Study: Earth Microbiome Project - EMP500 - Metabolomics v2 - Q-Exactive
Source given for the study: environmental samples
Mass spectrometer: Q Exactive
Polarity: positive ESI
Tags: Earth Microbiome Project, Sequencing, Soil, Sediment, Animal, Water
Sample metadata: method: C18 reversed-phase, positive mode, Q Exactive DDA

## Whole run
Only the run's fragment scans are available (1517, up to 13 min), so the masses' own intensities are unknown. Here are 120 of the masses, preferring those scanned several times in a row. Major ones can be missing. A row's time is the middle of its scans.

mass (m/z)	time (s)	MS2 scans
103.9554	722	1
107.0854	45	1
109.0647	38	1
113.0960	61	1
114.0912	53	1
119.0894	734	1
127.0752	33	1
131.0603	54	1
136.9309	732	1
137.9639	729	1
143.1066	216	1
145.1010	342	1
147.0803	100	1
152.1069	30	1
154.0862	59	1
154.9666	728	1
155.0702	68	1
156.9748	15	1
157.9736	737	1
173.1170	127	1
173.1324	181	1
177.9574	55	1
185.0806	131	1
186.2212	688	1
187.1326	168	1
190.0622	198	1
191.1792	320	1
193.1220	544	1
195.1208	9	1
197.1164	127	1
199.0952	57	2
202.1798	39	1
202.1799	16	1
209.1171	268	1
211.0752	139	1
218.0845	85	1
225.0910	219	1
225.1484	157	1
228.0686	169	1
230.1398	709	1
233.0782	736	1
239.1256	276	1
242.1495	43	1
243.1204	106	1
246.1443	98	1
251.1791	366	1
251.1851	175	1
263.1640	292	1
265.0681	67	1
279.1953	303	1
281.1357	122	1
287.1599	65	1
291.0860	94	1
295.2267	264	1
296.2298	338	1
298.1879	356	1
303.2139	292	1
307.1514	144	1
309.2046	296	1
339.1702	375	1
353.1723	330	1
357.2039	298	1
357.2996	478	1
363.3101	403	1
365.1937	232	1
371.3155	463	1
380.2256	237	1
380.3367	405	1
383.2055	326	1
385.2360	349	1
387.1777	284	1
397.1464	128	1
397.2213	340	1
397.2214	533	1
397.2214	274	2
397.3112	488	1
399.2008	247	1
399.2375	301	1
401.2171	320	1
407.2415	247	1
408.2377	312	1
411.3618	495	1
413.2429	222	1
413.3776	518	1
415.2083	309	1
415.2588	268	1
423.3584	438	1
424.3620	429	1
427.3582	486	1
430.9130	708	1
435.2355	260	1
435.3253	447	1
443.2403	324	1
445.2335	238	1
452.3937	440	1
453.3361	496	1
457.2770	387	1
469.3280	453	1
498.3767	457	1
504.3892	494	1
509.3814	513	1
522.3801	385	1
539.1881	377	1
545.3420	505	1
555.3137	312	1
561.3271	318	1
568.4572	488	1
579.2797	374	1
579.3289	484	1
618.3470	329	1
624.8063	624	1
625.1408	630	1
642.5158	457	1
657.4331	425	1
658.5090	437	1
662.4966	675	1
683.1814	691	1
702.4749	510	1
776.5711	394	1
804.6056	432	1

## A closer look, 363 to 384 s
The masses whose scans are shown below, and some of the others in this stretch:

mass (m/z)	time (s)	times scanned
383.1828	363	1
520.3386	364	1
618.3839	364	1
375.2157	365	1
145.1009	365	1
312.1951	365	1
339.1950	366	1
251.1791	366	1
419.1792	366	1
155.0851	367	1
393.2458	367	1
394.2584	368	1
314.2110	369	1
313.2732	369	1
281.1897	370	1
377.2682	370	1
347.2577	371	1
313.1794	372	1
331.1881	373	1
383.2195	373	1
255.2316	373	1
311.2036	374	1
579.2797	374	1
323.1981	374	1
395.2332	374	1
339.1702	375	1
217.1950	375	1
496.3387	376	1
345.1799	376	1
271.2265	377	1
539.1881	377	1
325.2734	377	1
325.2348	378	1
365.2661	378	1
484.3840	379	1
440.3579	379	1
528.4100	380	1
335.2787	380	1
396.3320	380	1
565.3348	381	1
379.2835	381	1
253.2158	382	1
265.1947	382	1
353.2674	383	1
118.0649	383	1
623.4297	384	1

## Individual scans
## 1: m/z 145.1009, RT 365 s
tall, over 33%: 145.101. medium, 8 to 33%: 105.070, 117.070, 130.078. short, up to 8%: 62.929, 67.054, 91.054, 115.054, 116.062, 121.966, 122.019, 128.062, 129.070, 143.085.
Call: Composition C11H13+; not identified further. May be an in-source fragment. Estimated probability 1.00.
Annotated peaks:
- 145.101 precursor
- 130.078 C10H10+•
- 129.070 C10H9+ (CH4 lost)
- 117.070 C9H9+ (C2H4 lost)
- 115.054 C9H7+ (C2H6 lost)
- 105.070 C8H9+ (C3H4 lost)
- 91.054 C7H7+ (C4H6 lost)
- 67.054 C5H7+ (C6H6 lost)

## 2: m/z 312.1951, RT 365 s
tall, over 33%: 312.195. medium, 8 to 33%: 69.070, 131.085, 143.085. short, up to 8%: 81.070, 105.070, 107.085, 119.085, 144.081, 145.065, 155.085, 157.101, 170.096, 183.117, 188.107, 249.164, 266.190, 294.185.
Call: Composition C20H26NO2+; not identified further. Estimated probability 1.00.
Annotated peaks:
- 312.195 precursor
- 294.185 C20H24NO+ (H2O lost)
- 266.190 C19H24N+ (CH2O2 lost)
- 249.164 C19H21+ (CH5NO2 lost)
- 188.107 C12H14NO+
- 183.117 C14H15+
- 170.096 C12H12N+
- 157.101 C12H13+
- 155.085 C12H11+
- 145.065 C10H9O+
- 144.081 C10H10N+
- 143.085 C11H11+
- 131.085 C10H11+
- 119.085 C9H11+
- 107.085 C8H11+
- 105.070 C8H9+
- 81.070 C6H9+
- 69.070 C5H9+

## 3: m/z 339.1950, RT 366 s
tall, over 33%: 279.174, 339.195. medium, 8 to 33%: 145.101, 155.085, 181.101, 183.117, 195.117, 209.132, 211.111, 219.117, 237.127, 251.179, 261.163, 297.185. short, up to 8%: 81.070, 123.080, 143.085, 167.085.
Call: Composition C22H27O3+; not identified further. Estimated probability 1.00.
Annotated peaks:
- 339.195 precursor
- 297.185 C20H25O2+ (C2H2O lost)
- 279.174 C20H23O+ (C2H4O2 lost)
- 261.163 C20H21+ (C2H6O3 lost)
- 251.179 C19H23+ (C3H4O3 lost)
- 237.127 C17H17O+
- 219.117 C17H15+
- 211.111 C15H15O+
- 209.132 C16H17+
- 195.117 C15H15+
- 183.117 C14H15+
- 181.101 C14H13+
- 167.085 C13H11+
- 155.085 C12H11+
- 145.101 C11H13+
- 143.085 C11H11+
- 123.080 C8H11O+
- 81.070 C6H9+

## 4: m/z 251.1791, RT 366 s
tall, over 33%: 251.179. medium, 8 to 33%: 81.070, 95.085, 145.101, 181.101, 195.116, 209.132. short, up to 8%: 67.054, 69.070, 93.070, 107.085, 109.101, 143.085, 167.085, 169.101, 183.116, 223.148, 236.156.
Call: Composition C19H23+; not identified further. Estimated probability 0.94.
Annotated peaks:
- 251.179 precursor
- 236.156 C18H20+•
- 223.148 C17H19+ (C2H4 lost)
- 209.132 C16H17+ (C3H6 lost)
- 195.116 C15H15+ (C4H8 lost)
- 183.116 C14H15+ (C5H8 lost)
- 181.101 C14H13+ (C5H10 lost)
- 169.101 C13H13+ (C6H10 lost)
- 167.085 C13H11+ (C6H12 lost)
- 145.101 C11H13+
- 143.085 C11H11+
- 109.101 C8H13+
- 107.085 C8H11+
- 95.085 C7H11+
- 93.070 C7H9+
- 81.070 C6H9+
- 69.070 C5H9+
- 67.054 C5H7+

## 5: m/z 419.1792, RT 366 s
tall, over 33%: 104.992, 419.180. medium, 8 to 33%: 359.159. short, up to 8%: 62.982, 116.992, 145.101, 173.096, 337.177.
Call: Neutral losses: C2H4O2 to 359.159. Small ions: 145.101 C11H13+. Formula: undetermined. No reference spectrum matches.

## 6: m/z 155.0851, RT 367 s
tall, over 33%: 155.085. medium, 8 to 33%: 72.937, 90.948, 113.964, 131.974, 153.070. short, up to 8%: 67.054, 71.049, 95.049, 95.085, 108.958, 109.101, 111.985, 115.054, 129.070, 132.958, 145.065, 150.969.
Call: Composition C12H11+; not identified further. May be an in-source fragment.

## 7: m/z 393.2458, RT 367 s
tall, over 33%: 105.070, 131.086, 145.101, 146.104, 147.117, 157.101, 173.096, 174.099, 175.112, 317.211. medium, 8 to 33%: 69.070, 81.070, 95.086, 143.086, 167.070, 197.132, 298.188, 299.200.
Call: Ranked ion formulas (unconfirmed): C23H37O3S+, score 0.65. Assuming C23H37O3S+: fragments: 317.211 C20H29O3+, 299.200 C20H27O2+, 197.132 C15H17+, 175.112 C12H15O+, 173.096 C12H13O+, 167.070 C9H11O3+, 157.101 C12H13+, 147.117 C11H15+, 145.101 C11H13+, 143.086 C11H11+, 131.086 C10H11+, 105.070 C8H9+, 95.086 C7H11+, 81.070 C6H9+, 69.070 C5H9+. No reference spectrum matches.

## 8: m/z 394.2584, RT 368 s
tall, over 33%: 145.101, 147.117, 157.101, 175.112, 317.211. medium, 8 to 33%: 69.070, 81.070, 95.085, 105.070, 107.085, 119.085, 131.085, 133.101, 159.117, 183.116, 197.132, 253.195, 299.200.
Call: Composition C22H36NO5+; not identified further. Estimated probability 1.00.
Annotated peaks:
- 317.211 C20H29O3+ (C2H7NO2 lost)
- 299.200 C20H27O2+
- 253.195 C19H25+
- 197.132 C15H17+
- 183.116 C14H15+
- 175.112 C12H15O+
- 159.117 C12H15+
- 157.101 C12H13+
- 147.117 C11H15+
- 145.101 C11H13+
- 133.101 C10H13+
- 131.085 C10H11+
- 119.085 C9H11+
- 107.085 C8H11+
- 105.070 C8H9+
- 95.085 C7H11+
- 81.070 C6H9+
- 69.070 C5H9+

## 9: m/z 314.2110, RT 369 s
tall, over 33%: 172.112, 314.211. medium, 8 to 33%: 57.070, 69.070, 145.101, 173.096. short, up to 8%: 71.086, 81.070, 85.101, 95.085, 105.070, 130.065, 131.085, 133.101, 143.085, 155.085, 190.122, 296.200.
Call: Composition C20H28NO2+; not identified further. Estimated probability 0.98.
Annotated peaks:
- 314.211 precursor
- 296.200 C20H26NO+ (H2O lost)
- 190.122 C12H16NO+
- 173.096 C12H13O+
- 172.112 C12H14N+
- 155.085 C12H11+
- 145.101 C11H13+
- 143.085 C11H11+
- 133.101 C10H13+
- 131.085 C10H11+
- 130.065 C9H8N+
- 105.070 C8H9+
- 95.085 C7H11+
- 85.101 C6H13+
- 81.070 C6H9+
- 71.086 C5H11+
- 69.070 C5H9+
- 57.070 C4H9+

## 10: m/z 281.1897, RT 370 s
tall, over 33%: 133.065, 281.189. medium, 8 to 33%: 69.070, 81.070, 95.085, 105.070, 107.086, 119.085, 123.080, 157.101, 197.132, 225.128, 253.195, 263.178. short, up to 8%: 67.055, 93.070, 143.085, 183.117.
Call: Composition C20H25O+; not identified further. Estimated probability 1.00.
Annotated peaks:
- 281.189 precursor
- 263.178 C20H23+ (H2O lost)
- 253.195 C19H25+ (CO lost)
- 225.128 C16H17O+ (C4H8 lost)
- 197.132 C15H17+ (C5H8O lost)
- 183.117 C14H15+ (C6H10O lost)
- 157.101 C12H13+
- 143.085 C11H11+
- 133.065 C9H9O+
- 123.080 C8H11O+
- 119.085 C9H11+
- 107.086 C8H11+
- 105.070 C8H9+
- 95.085 C7H11+
- 93.070 C7H9+
- 81.070 C6H9+
- 69.070 C5H9+
- 67.055 C5H7+

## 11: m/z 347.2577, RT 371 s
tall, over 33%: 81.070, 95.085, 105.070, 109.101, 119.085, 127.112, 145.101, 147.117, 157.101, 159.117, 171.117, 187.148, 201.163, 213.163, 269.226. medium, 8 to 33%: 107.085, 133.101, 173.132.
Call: Composition C22H35O3+; not identified further. Estimated probability 1.00. Likely class: Prenol lipids.
Annotated peaks:
- 269.226 C20H29+ (C2H6O3 lost)
- 213.163 C16H21+
- 201.163 C15H21+
- 187.148 C14H19+
- 173.132 C13H17+
- 171.117 C13H15+
- 159.117 C12H15+
- 157.101 C12H13+
- 147.117 C11H15+
- 145.101 C11H13+
- 133.101 C10H13+
- 127.112 C8H15O+
- 119.085 C9H11+
- 109.101 C8H13+
- 107.085 C8H11+
- 105.070 C8H9+
- 95.085 C7H11+
- 81.070 C6H9+

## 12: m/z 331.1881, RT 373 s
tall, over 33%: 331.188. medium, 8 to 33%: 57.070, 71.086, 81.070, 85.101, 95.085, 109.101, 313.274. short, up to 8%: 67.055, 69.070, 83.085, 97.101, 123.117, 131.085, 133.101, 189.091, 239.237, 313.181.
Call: Best ion formula, uncertain: C18H28NaO4+. A better scan would help confirm this. Estimated probability 0.75.
Candidates for C18H28O4 [M+Na]+, with the chance of each:
- 5-O-Methylembelin, CCCCCCCCCCCC1=C(O)C(=O)C=C(OC)C1=O 14%
- none of these 86%
Annotated peaks:
- 331.188 precursor
- 189.091 C12H13O2+
- 133.101 C10H13+
- 131.085 C10H11+
- 123.117 C9H15+
- 109.101 C8H13+
- 97.101 C7H13+
- 95.085 C7H11+
- 85.101 C6H13+
- 83.085 C6H11+
- 81.070 C6H9+
- 71.086 C5H11+
- 69.070 C5H9+
- 67.055 C5H7+
- 57.070 C4H9+

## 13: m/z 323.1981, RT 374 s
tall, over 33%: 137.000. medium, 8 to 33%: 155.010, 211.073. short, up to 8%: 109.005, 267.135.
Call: Likely butyl 3-dibutoxyphosphorylpropanoate, CCCCOC(=O)CCP(=O)(OCCCC)OCCCC (C15H31O5P, [M+H]+). Estimated probability 0.73. Likely class: Organic phosphonic acids and derivatives.
Candidates for C15H31O5P [M+H]+, with the chance of each:
- butyl 3-dibutoxyphosphorylpropanoate, CCCCOC(=O)CCP(=O)(OCCCC)OCCCC 73%
- none of these 27%
Annotated peaks:
- 267.135 C11H24O5P+ (C4H8 lost)
- 211.073 C7H16O5P+
- 155.010 C3H8O5P+
- 137.000 C3H6O4P+
- 109.005 C2H6O3P+

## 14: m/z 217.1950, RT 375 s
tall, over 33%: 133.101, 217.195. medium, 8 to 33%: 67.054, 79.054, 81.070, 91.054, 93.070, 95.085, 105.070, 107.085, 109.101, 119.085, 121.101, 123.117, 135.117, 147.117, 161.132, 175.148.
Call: Composition C16H25+; not identified further. Estimated probability 1.00.
Annotated peaks:
- 217.195 precursor
- 175.148 C13H19+ (C3H6 lost)
- 161.132 C12H17+ (C4H8 lost)
- 147.117 C11H15+ (C5H10 lost)
- 135.117 C10H15+ (C6H10 lost)
- 133.101 C10H13+ (C6H12 lost)
- 123.117 C9H15+ (C7H10 lost)
- 121.101 C9H13+ (C7H12 lost)
- 119.085 C9H11+ (C7H14 lost)
- 109.101 C8H13+
- 107.085 C8H11+
- 105.070 C8H9+
- 95.085 C7H11+
- 93.070 C7H9+
- 91.054 C7H7+
- 81.070 C6H9+
- 79.054 C6H7+
- 67.054 C5H7+

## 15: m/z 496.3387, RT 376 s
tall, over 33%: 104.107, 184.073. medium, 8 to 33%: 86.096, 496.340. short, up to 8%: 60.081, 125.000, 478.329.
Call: LPC 16:0, C24H50NO7P, [M+H]+; lysophosphatidylcholine by its class-specific fragments. Branching and the place of the chain on the backbone are not determined.
Annotated peaks:
- 496.340 precursor
- 478.329 C24H49NO6P+ (H2O lost)
- 184.073 C5H15NO4P+
- 125.000 C2H6O4P+
- 104.107 C5H14NO+
- 86.096 C5H12N+
- 60.081 C3H10N+

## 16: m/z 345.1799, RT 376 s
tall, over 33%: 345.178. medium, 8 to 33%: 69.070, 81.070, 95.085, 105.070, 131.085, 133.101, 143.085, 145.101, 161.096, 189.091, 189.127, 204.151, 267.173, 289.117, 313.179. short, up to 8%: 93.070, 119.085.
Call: Comes out with scan 13, and together they fit one molecule, C15H31O5P, as [M+H]+ there and [M+Na]+ here. Going by this scan only: Neutral losses: C4H8 to 289.117. Small ions: 145.101 C11H13+, 143.085 C11H11+, 133.101 C10H13+, 131.085 C10H11+, 119.085 C9H11+, 105.070 C8H9+, 95.085 C7H11+, 93.070 C7H9+, 81.070 C6H9+, 69.070 C5H9+. Ranked ion formulas (unconfirmed): C19H25N2O4+, score 0.10. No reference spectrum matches.

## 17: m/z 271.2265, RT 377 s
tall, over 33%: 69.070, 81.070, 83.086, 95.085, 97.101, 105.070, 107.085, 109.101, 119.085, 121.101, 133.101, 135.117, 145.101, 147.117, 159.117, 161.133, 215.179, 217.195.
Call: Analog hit: 13,14-dihydro Prostaglandin F1-alpha | CCCCCC(O)CCC1C(O)CC(O)C1CCCCCCC(=O)O | [M+H]+ | delta -88.0524 | -C4H8O2. Likely C16H30O3, observed as [M+H]+. The formula is firmer than the structure.
Annotated peaks:
- 217.195 C16H25+ (3 H2O lost)
- 147.117 C11H15+
- 145.101 C11H13+
- 135.117 C10H15+
- 133.101 C10H13+
- 121.101 C9H13+
- 119.085 C9H11+
- 109.101 C8H13+
- 107.085 C8H11+
- 105.070 C8H9+
- 97.101 C7H13+
- 95.085 C7H11+
- 83.086 C6H11+
- 81.070 C6H9+
- 69.070 C5H9+

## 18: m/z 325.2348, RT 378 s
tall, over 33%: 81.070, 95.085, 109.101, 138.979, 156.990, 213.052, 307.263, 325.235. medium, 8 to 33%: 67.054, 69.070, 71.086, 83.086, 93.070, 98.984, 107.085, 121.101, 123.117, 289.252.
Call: Best ion formula, uncertain: C17H34NaO4+. Estimated probability 0.76.
Annotated peaks:
- 325.235 precursor
- 123.117 C9H15+
- 121.101 C9H13+
- 109.101 C8H13+
- 107.085 C8H11+
- 95.085 C7H11+
- 93.070 C7H9+
- 83.086 C6H11+
- 81.070 C6H9+
- 71.086 C5H11+
- 69.070 C5H9+
- 67.054 C5H7+

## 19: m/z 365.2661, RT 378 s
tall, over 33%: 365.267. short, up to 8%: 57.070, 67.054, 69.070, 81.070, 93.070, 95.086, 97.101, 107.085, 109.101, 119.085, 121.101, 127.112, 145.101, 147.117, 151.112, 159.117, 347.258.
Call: Best ion formula, uncertain: C20H38NaO4+. This ion alone may not settle the call. Estimated probability 0.54.
Annotated peaks:
- 365.267 precursor
- 159.117 C12H15+
- 151.112 C10H15O+
- 147.117 C11H15+
- 145.101 C11H13+
- 127.112 C8H15O+
- 121.101 C9H13+
- 119.085 C9H11+
- 109.101 C8H13+
- 107.085 C8H11+
- 97.101 C7H13+
- 95.086 C7H11+
- 93.070 C7H9+
- 81.070 C6H9+
- 69.070 C5H9+
- 67.054 C5H7+
- 57.070 C4H9+

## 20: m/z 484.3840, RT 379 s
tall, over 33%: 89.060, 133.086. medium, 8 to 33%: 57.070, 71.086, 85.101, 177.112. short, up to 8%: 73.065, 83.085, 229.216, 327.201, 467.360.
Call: Tentatively CCCCCCCCCCOCCOCCOCCOCCOCCOCCOCCO or a related isomer (C24H50O8, [M+NH4]+). Estimated probability 0.68. Likely class: Organooxygen compounds.
Annotated peaks:
- 327.201 C14H31O8+
- 229.216 C14H29O2+
- 177.112 C8H17O4+
- 133.086 C6H13O3+
- 89.060 C4H9O2+
- 85.101 C6H13+
- 83.085 C6H11+
- 73.065 C4H9O+
- 71.086 C5H11+
- 57.070 C4H9+

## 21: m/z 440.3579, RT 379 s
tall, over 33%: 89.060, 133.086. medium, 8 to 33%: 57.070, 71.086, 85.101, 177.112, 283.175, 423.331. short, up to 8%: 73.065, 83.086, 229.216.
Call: Tentatively CCCCCCCCCCOCCOCCOCCOCCOCCOCCO or a related isomer (C22H46O7, [M+NH4]+). Estimated probability 0.64. Likely class: Organooxygen compounds.
Annotated peaks:
- 423.331 C22H47O7+ (NH3 lost)
- 283.175 C12H27O7+
- 229.216 C14H29O2+
- 177.112 C8H17O4+
- 133.086 C6H13O3+
- 89.060 C4H9O2+
- 85.101 C6H13+
- 83.086 C6H11+
- 73.065 C4H9O+
- 71.086 C5H11+
- 57.070 C4H9+

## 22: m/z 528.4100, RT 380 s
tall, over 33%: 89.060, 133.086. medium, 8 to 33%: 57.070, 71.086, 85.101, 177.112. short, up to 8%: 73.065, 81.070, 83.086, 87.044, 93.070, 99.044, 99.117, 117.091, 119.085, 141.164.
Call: Tentatively CCCCCCCCCCOCCOCCOCCOCCOCCOCCOCCOCCO or a related isomer (C26H54O9, [M+NH4]+). Estimated probability 0.70. Likely class: Organooxygen compounds.
Annotated peaks:
- 177.112 C8H17O4+
- 141.164 C10H21+
- 133.086 C6H13O3+
- 119.085 C9H11+
- 117.091 C6H13O2+
- 99.117 C7H15+
- 99.044 C5H7O2+
- 93.070 C7H9+
- 89.060 C4H9O2+
- 87.044 C4H7O2+
- 85.101 C6H13+
- 83.086 C6H11+
- 81.070 C6H9+
- 73.065 C4H9O+
- 71.086 C5H11+
- 57.070 C4H9+

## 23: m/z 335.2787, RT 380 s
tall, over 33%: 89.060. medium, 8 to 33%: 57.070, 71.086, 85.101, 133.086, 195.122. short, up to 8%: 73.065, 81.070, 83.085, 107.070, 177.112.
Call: Tentatively 2-[2-[2-(2-decoxyethoxy)ethoxy]ethoxy]ethanol, CCCCCCCCCCOCCOCCOCCOCCO or a related isomer (C18H38O5, [M+H]+). Estimated probability 0.69. Likely class: Organooxygen compounds.
Annotated peaks:
- 195.122 C8H19O5+
- 107.070 C4H11O3+
- 85.101 C6H13+
- 83.085 C6H11+
- 81.070 C6H9+
- 73.065 C4H9O+
- 71.086 C5H11+
- 57.070 C4H9+

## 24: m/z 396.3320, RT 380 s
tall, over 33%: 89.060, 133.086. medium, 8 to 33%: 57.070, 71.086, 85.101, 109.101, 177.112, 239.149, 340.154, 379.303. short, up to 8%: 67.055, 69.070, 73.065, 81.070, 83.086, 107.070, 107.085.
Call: Tentatively 2-[2-[2-[2-(2-decoxyethoxy)ethoxy]ethoxy]ethoxy]ethanol, CCCCCCCCCCOCCOCCOCCOCCOCCO or a related isomer (C20H42O6, [M+NH4]+). Estimated probability 0.51. Likely class: Organooxygen compounds.
Annotated peaks:
- 239.149 C10H23O6+
- 177.112 C8H17O4+
- 133.086 C6H13O3+
- 109.101 C8H13+
- 107.085 C8H11+
- 107.070 C4H11O3+
- 89.060 C4H9O2+
- 85.101 C6H13+
- 83.086 C6H11+
- 81.070 C6H9+
- 73.065 C4H9O+
- 71.086 C5H11+
- 69.070 C5H9+
- 67.055 C5H7+
- 57.070 C4H9+

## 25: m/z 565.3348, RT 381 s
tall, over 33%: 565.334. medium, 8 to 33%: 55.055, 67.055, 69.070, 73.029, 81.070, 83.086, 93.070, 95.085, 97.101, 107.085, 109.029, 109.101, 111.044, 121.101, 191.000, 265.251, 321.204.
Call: Small ions: 121.101 C9H13+, 111.044 C6H7O2+, 109.101 C8H13+, 109.029 C6H5O2+, 107.085 C8H11+, 97.101 C7H13+, 95.085 C7H11+, 93.070 C7H9+, 83.086 C6H11+, 81.070 C6H9+, 73.029 C3H5O2+, 69.070 C5H9+, 67.055 C5H7+. Formula: undetermined. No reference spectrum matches.

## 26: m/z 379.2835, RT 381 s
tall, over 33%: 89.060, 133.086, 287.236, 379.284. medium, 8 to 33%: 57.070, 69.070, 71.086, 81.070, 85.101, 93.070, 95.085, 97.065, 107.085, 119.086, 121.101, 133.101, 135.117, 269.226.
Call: Ion C23H39O4+, likely [M+H]+ of C23H38O4; structure open. Estimated probability 0.89.
Annotated peaks:
- 379.284 precursor
- 287.236 C20H31O+ (C3H8O3 lost)
- 269.226 C20H29+
- 135.117 C10H15+
- 133.101 C10H13+
- 121.101 C9H13+
- 119.086 C9H11+
- 107.085 C8H11+
- 97.065 C6H9O+
- 95.085 C7H11+
- 93.070 C7H9+
- 85.101 C6H13+
- 81.070 C6H9+
- 71.086 C5H11+
- 69.070 C5H9+
- 57.070 C4H9+

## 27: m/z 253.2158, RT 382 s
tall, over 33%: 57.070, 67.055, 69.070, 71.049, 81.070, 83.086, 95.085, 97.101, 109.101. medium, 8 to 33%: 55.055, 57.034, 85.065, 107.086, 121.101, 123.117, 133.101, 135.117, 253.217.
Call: Composition C16H29O2+; not identified further. Estimated probability 1.00. Likely class: Fatty Acyls.
Annotated peaks:
- 253.217 precursor
- 135.117 C10H15+
- 133.101 C10H13+
- 123.117 C9H15+
- 121.101 C9H13+
- 109.101 C8H13+
- 107.086 C8H11+
- 97.101 C7H13+
- 95.085 C7H11+
- 85.065 C5H9O+
- 83.086 C6H11+
- 81.070 C6H9+
- 71.049 C4H7O+
- 69.070 C5H9+
- 67.055 C5H7+
- 57.070 C4H9+
- 57.034 C3H5O+
- 55.055 C4H7+

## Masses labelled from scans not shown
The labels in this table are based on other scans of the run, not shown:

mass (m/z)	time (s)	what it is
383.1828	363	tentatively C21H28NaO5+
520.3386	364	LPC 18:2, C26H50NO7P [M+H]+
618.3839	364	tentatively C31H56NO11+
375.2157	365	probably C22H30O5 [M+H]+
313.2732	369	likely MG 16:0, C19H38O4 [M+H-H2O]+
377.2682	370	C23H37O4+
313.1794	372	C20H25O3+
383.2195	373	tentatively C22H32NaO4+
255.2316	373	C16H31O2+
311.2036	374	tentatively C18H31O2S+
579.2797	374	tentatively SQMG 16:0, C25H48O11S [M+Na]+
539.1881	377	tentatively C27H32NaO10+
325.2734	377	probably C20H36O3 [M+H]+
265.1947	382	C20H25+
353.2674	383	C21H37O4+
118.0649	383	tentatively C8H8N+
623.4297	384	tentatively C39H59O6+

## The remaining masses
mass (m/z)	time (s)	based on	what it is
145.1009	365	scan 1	C11H13+
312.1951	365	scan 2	C20H26NO2+
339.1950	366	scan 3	C22H27O3+
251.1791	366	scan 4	C19H23+
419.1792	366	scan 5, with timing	probably [M+2Na-H]+ of the molecule that gives 375.2157 (C22H30O5)
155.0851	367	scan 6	probably C12H11+
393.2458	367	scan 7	not assigned
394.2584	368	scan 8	C22H36NO5+
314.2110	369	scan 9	C20H28NO2+
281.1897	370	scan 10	C20H25O+
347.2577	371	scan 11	C22H35O3+
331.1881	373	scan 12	tentatively C18H28NaO4+
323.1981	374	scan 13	likely butyl 3-dibutoxyphosphorylpropanoate, C15H31O5P [M+H]+, usually a lab contaminant
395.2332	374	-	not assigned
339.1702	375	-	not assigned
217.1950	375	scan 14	C16H25+
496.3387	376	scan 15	LPC 16:0, C24H50NO7P [M+H]+
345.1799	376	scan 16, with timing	probably [M+Na]+ of the molecule that gives 323.1981 (likely butyl 3-dibutoxyphosphorylpropanoate), usually a lab contaminant
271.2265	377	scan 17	probably C16H30O3 [M+H]+
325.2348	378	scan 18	tentatively C17H34NaO4+
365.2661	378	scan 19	tentatively C20H38NaO4+
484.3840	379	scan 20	tentatively CCCCCCCCCCOCCOCCOCCOCCOCCOCCOCCO or an isomer, C24H50O8 [M+NH4]+, usually a lab contaminant
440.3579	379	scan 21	tentatively CCCCCCCCCCOCCOCCOCCOCCOCCOCCO or an isomer, C22H46O7 [M+NH4]+, usually a lab contaminant
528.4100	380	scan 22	tentatively CCCCCCCCCCOCCOCCOCCOCCOCCOCCOCCOCCO or an isomer, C26H54O9 [M+NH4]+, usually a lab contaminant
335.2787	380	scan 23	tentatively 2-[2-[2-(2-decoxyethoxy)ethoxy]ethoxy]ethanol or an isomer, C18H38O5 [M+H]+, usually a lab contaminant
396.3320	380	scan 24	tentatively 2-[2-[2-[2-(2-decoxyethoxy)ethoxy]ethoxy]ethoxy]ethanol or an isomer, C20H42O6 [M+NH4]+, usually a lab contaminant
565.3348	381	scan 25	not assigned
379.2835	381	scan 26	probably C23H38O4 [M+H]+
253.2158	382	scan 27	C16H29O2+

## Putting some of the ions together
- At 365 s, 2 masses probably come from one molecule, C22H30O5: 375.2157 [M+H]+ and 419.1792 [M+2Na-H]+.
- At 374 s, 2 masses probably come from one molecule, likely butyl 3-dibutoxyphosphorylpropanoate (C15H31O5P), usually a lab contaminant: 323.1981 [M+H]+ and 345.1799 [M+Na]+.